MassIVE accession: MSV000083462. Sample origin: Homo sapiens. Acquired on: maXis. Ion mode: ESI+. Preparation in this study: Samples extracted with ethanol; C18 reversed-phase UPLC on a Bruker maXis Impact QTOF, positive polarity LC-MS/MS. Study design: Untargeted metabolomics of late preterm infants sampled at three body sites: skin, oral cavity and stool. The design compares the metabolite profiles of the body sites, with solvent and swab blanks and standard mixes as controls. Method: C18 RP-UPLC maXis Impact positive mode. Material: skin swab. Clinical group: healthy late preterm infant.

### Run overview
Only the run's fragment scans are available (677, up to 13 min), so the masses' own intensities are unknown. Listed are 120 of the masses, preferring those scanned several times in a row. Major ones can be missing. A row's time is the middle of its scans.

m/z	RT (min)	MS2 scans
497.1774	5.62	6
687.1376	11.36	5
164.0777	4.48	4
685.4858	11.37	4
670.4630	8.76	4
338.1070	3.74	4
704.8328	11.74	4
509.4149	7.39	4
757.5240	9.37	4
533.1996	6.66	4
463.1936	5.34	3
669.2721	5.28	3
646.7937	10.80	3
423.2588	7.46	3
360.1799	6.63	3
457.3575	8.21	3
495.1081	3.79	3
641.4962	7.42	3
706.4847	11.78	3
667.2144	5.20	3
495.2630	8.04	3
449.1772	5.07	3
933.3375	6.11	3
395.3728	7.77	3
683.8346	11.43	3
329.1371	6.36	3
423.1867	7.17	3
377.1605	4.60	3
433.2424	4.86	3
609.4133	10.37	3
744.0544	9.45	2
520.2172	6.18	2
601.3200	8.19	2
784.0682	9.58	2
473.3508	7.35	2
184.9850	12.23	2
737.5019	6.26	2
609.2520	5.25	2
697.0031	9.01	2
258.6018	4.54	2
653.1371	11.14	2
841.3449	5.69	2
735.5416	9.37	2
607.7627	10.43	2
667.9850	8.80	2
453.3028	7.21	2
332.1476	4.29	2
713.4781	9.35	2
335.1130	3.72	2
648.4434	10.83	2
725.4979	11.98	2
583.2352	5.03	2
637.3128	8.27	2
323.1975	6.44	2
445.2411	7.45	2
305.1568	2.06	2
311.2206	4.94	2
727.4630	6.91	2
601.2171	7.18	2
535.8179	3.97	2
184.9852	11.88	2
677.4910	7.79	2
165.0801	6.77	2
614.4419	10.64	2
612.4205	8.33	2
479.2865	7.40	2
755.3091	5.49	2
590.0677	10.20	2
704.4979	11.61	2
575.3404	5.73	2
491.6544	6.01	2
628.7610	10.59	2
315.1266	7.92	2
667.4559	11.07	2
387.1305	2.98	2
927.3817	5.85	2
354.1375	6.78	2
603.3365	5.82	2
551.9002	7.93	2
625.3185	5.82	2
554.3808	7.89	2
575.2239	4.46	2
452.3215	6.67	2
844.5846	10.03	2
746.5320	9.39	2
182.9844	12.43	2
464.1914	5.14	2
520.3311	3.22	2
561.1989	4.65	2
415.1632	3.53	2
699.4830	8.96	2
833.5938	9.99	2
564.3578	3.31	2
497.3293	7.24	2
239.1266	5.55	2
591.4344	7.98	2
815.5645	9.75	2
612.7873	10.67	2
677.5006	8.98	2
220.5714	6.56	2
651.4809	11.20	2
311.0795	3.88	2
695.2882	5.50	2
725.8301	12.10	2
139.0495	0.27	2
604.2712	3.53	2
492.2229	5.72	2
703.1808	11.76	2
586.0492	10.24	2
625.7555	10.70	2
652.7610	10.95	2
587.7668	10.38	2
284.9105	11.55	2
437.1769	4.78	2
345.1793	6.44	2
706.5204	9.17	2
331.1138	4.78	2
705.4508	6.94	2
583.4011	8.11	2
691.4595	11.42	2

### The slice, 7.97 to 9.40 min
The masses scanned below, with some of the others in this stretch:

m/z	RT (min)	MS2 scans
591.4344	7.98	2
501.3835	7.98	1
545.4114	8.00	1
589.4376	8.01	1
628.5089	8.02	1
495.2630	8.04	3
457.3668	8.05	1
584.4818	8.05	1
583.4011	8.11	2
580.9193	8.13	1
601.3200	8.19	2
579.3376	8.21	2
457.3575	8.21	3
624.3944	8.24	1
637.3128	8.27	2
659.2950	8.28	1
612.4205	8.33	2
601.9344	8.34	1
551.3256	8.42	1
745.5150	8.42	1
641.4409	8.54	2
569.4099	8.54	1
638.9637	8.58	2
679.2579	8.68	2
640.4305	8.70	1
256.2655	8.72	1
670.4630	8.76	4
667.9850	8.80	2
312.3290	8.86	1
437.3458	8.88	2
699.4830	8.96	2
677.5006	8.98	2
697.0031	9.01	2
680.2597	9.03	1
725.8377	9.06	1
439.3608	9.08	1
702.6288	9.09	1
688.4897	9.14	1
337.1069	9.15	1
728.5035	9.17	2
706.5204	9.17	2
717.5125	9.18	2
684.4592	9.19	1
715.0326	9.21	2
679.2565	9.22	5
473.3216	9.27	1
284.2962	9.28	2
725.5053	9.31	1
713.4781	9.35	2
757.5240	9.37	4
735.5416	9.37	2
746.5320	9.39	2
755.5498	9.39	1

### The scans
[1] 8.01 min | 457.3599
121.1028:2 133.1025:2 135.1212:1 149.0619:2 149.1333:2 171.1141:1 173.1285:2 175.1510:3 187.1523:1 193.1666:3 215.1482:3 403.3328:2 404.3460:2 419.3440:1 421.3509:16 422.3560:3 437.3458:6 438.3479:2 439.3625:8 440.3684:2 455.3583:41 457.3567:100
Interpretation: Tentative composition C30H47O3+. What was isolated is the M+2 isotope of that ion. (p = 0.72)

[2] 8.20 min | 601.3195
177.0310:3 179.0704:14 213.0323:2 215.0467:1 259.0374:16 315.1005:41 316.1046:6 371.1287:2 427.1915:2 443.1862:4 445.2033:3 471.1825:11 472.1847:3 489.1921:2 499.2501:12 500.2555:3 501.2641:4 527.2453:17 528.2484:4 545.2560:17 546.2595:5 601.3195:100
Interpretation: Tentative composition C28H51NaO10P+. A better scan would help confirm this. (p = 0.74).
Assigned peaks: 179.0704 C10H11O3+; 527.2453 C24H41NaO9P+ loss of C4H10O; 545.2560 C24H43NaO10P+ loss of C4H8; 601.3195 C28H51NaO10P+ precursor

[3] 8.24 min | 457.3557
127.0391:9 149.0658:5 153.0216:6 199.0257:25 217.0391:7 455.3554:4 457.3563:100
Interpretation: Tentative composition C24H50NaO6+. This ion alone may not settle the call.

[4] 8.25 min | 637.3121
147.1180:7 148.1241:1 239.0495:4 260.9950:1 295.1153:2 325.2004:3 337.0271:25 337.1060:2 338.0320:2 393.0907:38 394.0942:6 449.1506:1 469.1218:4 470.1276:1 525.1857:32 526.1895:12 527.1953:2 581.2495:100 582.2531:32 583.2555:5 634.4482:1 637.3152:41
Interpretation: Mass differences fit C4H8 to 581.2495. Tentative formulas, best first: C29H49O15+, score 0.10.

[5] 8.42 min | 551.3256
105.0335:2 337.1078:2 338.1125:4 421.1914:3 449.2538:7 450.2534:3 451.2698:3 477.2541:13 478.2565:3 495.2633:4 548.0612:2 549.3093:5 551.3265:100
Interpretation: Tentative composition C33H44FN2O4+. A better scan would help confirm this. (p = 0.73).
Assigned peaks: 421.1914 C25H26FN2O3+ loss of C8H18O; 449.2538 C29H34FO3+ loss of C4H10N2O; 477.2541 C29H34FN2O3+ loss of C4H10O; 495.2633 C29H36FN2O4+ loss of C4H8; 551.3265 C33H44FN2O4+ precursor
Structure candidates for C33H43FN2O4 [M+H]+, most likely first: Cc1nc2c(cc(C3CCC(C)(C)CC3)n2C)c(-c2cc(F)c3c(c2C)CCCO3)c1C(OC(C)(C)C)C(=O)O (0.27); other (0.73)

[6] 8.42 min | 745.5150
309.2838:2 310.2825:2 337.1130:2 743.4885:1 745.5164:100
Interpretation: Tentative composition C38H74NaO12+. This ion alone may not settle the call.

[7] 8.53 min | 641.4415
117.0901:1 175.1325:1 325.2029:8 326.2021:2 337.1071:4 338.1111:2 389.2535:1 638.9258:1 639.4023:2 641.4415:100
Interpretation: Tentative formulas, best first: C39H61O7+, score 0.12.

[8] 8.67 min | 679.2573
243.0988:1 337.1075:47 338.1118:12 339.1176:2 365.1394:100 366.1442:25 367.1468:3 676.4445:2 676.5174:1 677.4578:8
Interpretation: Tentative formulas, best first: C33H43O15+, score 0.31.

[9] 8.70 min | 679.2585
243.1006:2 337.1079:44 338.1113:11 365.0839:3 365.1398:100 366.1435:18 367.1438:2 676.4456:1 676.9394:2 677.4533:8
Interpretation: Tentative formulas, best first: C33H43O15+, score 0.36; C31H44NaO15+, score 0.09.

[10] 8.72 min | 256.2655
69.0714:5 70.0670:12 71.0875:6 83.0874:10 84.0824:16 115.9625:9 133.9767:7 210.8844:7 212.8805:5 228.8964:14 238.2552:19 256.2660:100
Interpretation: Ion C16H34NO+, likely [M+H]+ of C16H33NO; structure open. (p = 0.79).
Assigned peaks: 69.0714 C5H9+ loss of C11H25NO; 70.0670 C4H8N+ loss of C12H26O; 71.0875 C5H11+ loss of C11H23NO; 83.0874 C6H11+ loss of C10H23NO; 84.0824 C5H10N+ loss of C11H24O; 238.2552 C16H32N+ loss of H2O; 256.2660 C16H34NO+ precursor

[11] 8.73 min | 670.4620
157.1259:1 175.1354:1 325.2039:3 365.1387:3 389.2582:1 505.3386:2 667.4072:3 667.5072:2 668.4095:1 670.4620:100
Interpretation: Tentative composition C38H65NNaO7+. This ion alone may not settle the call.

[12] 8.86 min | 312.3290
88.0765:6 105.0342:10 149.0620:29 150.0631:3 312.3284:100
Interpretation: The ion is C20H42NO+. A better scan would help confirm this.

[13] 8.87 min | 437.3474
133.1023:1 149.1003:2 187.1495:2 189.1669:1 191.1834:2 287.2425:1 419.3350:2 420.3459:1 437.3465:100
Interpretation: The ion is C30H45O2+. A better scan would help confirm this.

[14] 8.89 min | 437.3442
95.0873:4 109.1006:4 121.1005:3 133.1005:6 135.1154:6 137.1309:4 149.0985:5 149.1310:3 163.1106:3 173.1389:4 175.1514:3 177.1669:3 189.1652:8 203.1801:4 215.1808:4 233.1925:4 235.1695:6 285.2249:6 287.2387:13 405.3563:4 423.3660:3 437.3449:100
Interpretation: The ion is C30H45O2+. (p = 0.97). Likely class: Prenol lipids. A better scan would help confirm this.
Assigned peaks: 95.0873 C7H11+; 109.1006 C8H13+; 121.1005 C9H13+; 133.1005 C10H13+; 135.1154 C10H15+; 137.1309 C10H17+; 149.1310 C11H17+; 163.1106 C11H15O+; 189.1652 C14H21+; 203.1801 C15H23+; 215.1808 C16H23+; 233.1925 C16H25O+; 235.1695 C15H23O2+; 285.2249 C20H29O+ loss of C10H16O; 287.2387 C20H31O+ loss of C10H14O; 437.3449 C30H45O2+ precursor
Structure candidates for C30H44O2 [M+H]+, most likely first: CC1CCC2(C)CCC3(C)C(=CC(=O)C4C5(C)C=CC(=O)C(C)(C)C5CCC43C)C2C1C (in silico) (0.09); CC1(C)CCC2(C)CCC3(C)C(=CC(=O)C4C5(C)C=CC(=O)C(C)(C)C5CCC43C)C2C1 (in silico) (0.07); other (0.84)

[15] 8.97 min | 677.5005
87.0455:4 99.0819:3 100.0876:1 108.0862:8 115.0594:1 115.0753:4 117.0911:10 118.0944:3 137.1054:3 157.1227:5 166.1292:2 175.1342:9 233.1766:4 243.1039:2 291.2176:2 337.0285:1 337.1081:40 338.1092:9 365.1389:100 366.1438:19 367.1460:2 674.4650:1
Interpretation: Tentative composition C37H70N2NaO7+. A better scan would help confirm this.

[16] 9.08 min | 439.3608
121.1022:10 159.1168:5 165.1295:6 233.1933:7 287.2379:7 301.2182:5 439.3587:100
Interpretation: Ion C30H47O2+, likely [M+H]+ of C30H46O2; structure open. (p = 0.88). Likely class: Prenol lipids. A better scan would help confirm this.
Assigned peaks: 121.1022 C9H13+; 159.1168 C12H15+; 165.1295 C11H17O+; 287.2379 C20H31O+ loss of C10H16O; 301.2182 C20H29O2+ loss of C10H18; 439.3587 C30H47O2+ precursor
Structure candidates for C30H46O2 [M+H]+, most likely first: Olean-12-ene-3,11-dione, CC1(C)CCC2(C)CCC3(C)C(=CC(=O)C4C5(C)CCC(=O)C(C)(C)C5CCC43C)C2C1 (0.24); CC1CCC2(C)CCC3(C)C(=CC(=O)C4C5(C)CCC(=O)C(C)(C)C5CCC43C)C2C1C (0.13); CC1(CO)CCC2(C)CCC3(C)C(=CC(=O)C4C5(C)CC=CC(C)(C)C5CCC43C)C2C1 (0.10); other (0.53)

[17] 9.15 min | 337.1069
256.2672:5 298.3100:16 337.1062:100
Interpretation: Tentative composition C18H18NaO5+. A better scan would help confirm this.

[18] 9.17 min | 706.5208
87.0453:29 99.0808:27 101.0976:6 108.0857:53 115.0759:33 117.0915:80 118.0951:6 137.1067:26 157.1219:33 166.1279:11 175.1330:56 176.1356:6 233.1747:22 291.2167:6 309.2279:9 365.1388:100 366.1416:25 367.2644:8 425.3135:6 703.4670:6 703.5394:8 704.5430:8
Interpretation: Tentative composition C41H73NO6P+. This ion alone may not settle the call. (p = 0.73).
Assigned peaks: 87.0453 C4H7O2+; 99.0808 C6H11O+; 101.0976 C6H13O+; 115.0759 C6H11O2+; 117.0915 C6H13O2+; 157.1219 C9H17O2+; 175.1330 C9H19O3+

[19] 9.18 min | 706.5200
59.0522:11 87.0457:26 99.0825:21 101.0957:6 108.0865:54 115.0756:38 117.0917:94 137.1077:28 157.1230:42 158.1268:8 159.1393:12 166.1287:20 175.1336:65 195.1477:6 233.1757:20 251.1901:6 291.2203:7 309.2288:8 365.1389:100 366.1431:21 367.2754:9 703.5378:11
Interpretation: Tentative composition C41H73NO6P+. This ion alone may not settle the call. (p = 0.75).
Assigned peaks: 87.0457 C4H7O2+; 99.0825 C6H11O+; 101.0957 C6H13O+; 115.0756 C6H11O2+; 117.0917 C6H13O2+; 157.1230 C9H17O2+; 159.1393 C9H19O2+; 175.1336 C9H19O3+

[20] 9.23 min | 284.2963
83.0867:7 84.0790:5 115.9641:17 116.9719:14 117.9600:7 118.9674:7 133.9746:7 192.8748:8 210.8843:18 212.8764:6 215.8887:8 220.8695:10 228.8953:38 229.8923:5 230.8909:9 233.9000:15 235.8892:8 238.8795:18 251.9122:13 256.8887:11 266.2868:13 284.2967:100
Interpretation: Likely inorganic or metal-containing ion. (p = 0.80)

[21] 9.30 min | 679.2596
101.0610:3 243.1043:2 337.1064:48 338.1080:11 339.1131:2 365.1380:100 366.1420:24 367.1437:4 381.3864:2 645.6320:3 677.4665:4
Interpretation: Tentative formulas, best first: C33H43O15+, score 0.48; C31H44NaO15+, score 0.12.

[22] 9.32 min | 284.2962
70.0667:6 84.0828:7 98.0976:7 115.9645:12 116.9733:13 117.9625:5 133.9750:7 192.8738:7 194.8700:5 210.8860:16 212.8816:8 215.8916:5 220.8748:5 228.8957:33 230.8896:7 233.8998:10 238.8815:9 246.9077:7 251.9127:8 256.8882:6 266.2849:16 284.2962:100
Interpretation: Ion C18H38NO+, likely [M+H]+ of C18H37NO; structure open.

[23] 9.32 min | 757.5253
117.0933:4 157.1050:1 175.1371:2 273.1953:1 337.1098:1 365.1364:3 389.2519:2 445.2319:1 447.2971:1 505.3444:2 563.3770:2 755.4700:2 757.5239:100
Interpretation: Tentative composition C42H75N2NaO6P+. This ion alone may not settle the call.

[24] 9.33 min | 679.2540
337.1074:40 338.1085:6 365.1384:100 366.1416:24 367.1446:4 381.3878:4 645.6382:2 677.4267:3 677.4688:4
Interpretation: Tentative formulas, best first: C40H39O10+, score 0.17; C38H40NaO10+, score 0.13.

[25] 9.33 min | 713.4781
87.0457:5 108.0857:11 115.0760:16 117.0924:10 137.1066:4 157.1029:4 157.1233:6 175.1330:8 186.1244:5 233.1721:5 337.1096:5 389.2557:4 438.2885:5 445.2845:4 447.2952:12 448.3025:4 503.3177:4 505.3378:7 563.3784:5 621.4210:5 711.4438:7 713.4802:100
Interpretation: Fragments with one fitting formula: 87.0457 C4H7O2+.

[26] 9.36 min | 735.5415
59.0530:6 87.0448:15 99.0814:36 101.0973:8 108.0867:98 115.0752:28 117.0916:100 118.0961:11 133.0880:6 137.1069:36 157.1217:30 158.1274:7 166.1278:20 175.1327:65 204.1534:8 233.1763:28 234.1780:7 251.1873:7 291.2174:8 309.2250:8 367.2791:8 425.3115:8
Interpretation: Tentative composition C42H76N2O6P+. A better scan would help confirm this. (p = 0.81).
Assigned peaks: 87.0448 C4H7O2+; 99.0814 C6H11O+; 101.0973 C6H13O+; 115.0752 C6H11O2+; 117.0916 C6H13O2+; 137.1069 C8H13N2+; 157.1217 C9H17O2+; 175.1327 C9H19O3+; 425.3115 C20H46N2O5P+

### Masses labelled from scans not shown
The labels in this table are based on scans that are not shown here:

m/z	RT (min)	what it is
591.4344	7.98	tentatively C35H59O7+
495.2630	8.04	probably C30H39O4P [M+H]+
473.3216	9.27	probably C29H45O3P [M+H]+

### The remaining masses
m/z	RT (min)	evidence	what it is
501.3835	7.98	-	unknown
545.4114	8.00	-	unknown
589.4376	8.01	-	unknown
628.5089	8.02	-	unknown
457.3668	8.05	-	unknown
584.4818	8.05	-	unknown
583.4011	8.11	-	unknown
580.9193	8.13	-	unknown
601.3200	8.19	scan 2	tentatively C28H51NaO10P+
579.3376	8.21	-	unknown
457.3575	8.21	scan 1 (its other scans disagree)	perhaps an isotope peak of C30H47O3+
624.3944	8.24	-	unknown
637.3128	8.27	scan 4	unknown
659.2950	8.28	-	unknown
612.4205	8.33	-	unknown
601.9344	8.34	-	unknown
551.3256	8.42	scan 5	tentatively C33H44FN2O4+
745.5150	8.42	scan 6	tentatively C38H74NaO12+
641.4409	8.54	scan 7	unknown
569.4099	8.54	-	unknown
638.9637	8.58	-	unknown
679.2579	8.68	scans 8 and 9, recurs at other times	unknown (perhaps background, or a peak's tail)
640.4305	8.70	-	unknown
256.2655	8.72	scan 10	probably C16H33NO [M+H]+
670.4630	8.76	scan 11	tentatively C38H65NNaO7+
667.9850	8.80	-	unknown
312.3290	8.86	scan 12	probably C20H42NO+
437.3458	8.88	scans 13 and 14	probably C30H45O2+
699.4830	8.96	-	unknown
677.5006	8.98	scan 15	tentatively C37H70N2NaO7+
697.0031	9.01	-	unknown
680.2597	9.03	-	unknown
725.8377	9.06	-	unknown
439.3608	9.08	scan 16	probably C30H46O2 [M+H]+
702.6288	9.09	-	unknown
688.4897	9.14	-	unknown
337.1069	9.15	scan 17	tentatively C18H18NaO5+
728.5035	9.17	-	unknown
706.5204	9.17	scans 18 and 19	tentatively C41H73NO6P+
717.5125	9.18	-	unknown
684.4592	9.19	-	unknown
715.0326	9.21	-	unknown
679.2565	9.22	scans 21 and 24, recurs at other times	unknown (perhaps background, or a peak's tail)
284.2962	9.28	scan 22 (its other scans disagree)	probably C18H37NO [M+H]+
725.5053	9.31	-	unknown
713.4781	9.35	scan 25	unknown
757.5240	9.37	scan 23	tentatively C42H75N2NaO6P+
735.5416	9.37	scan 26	tentatively C42H76N2O6P+
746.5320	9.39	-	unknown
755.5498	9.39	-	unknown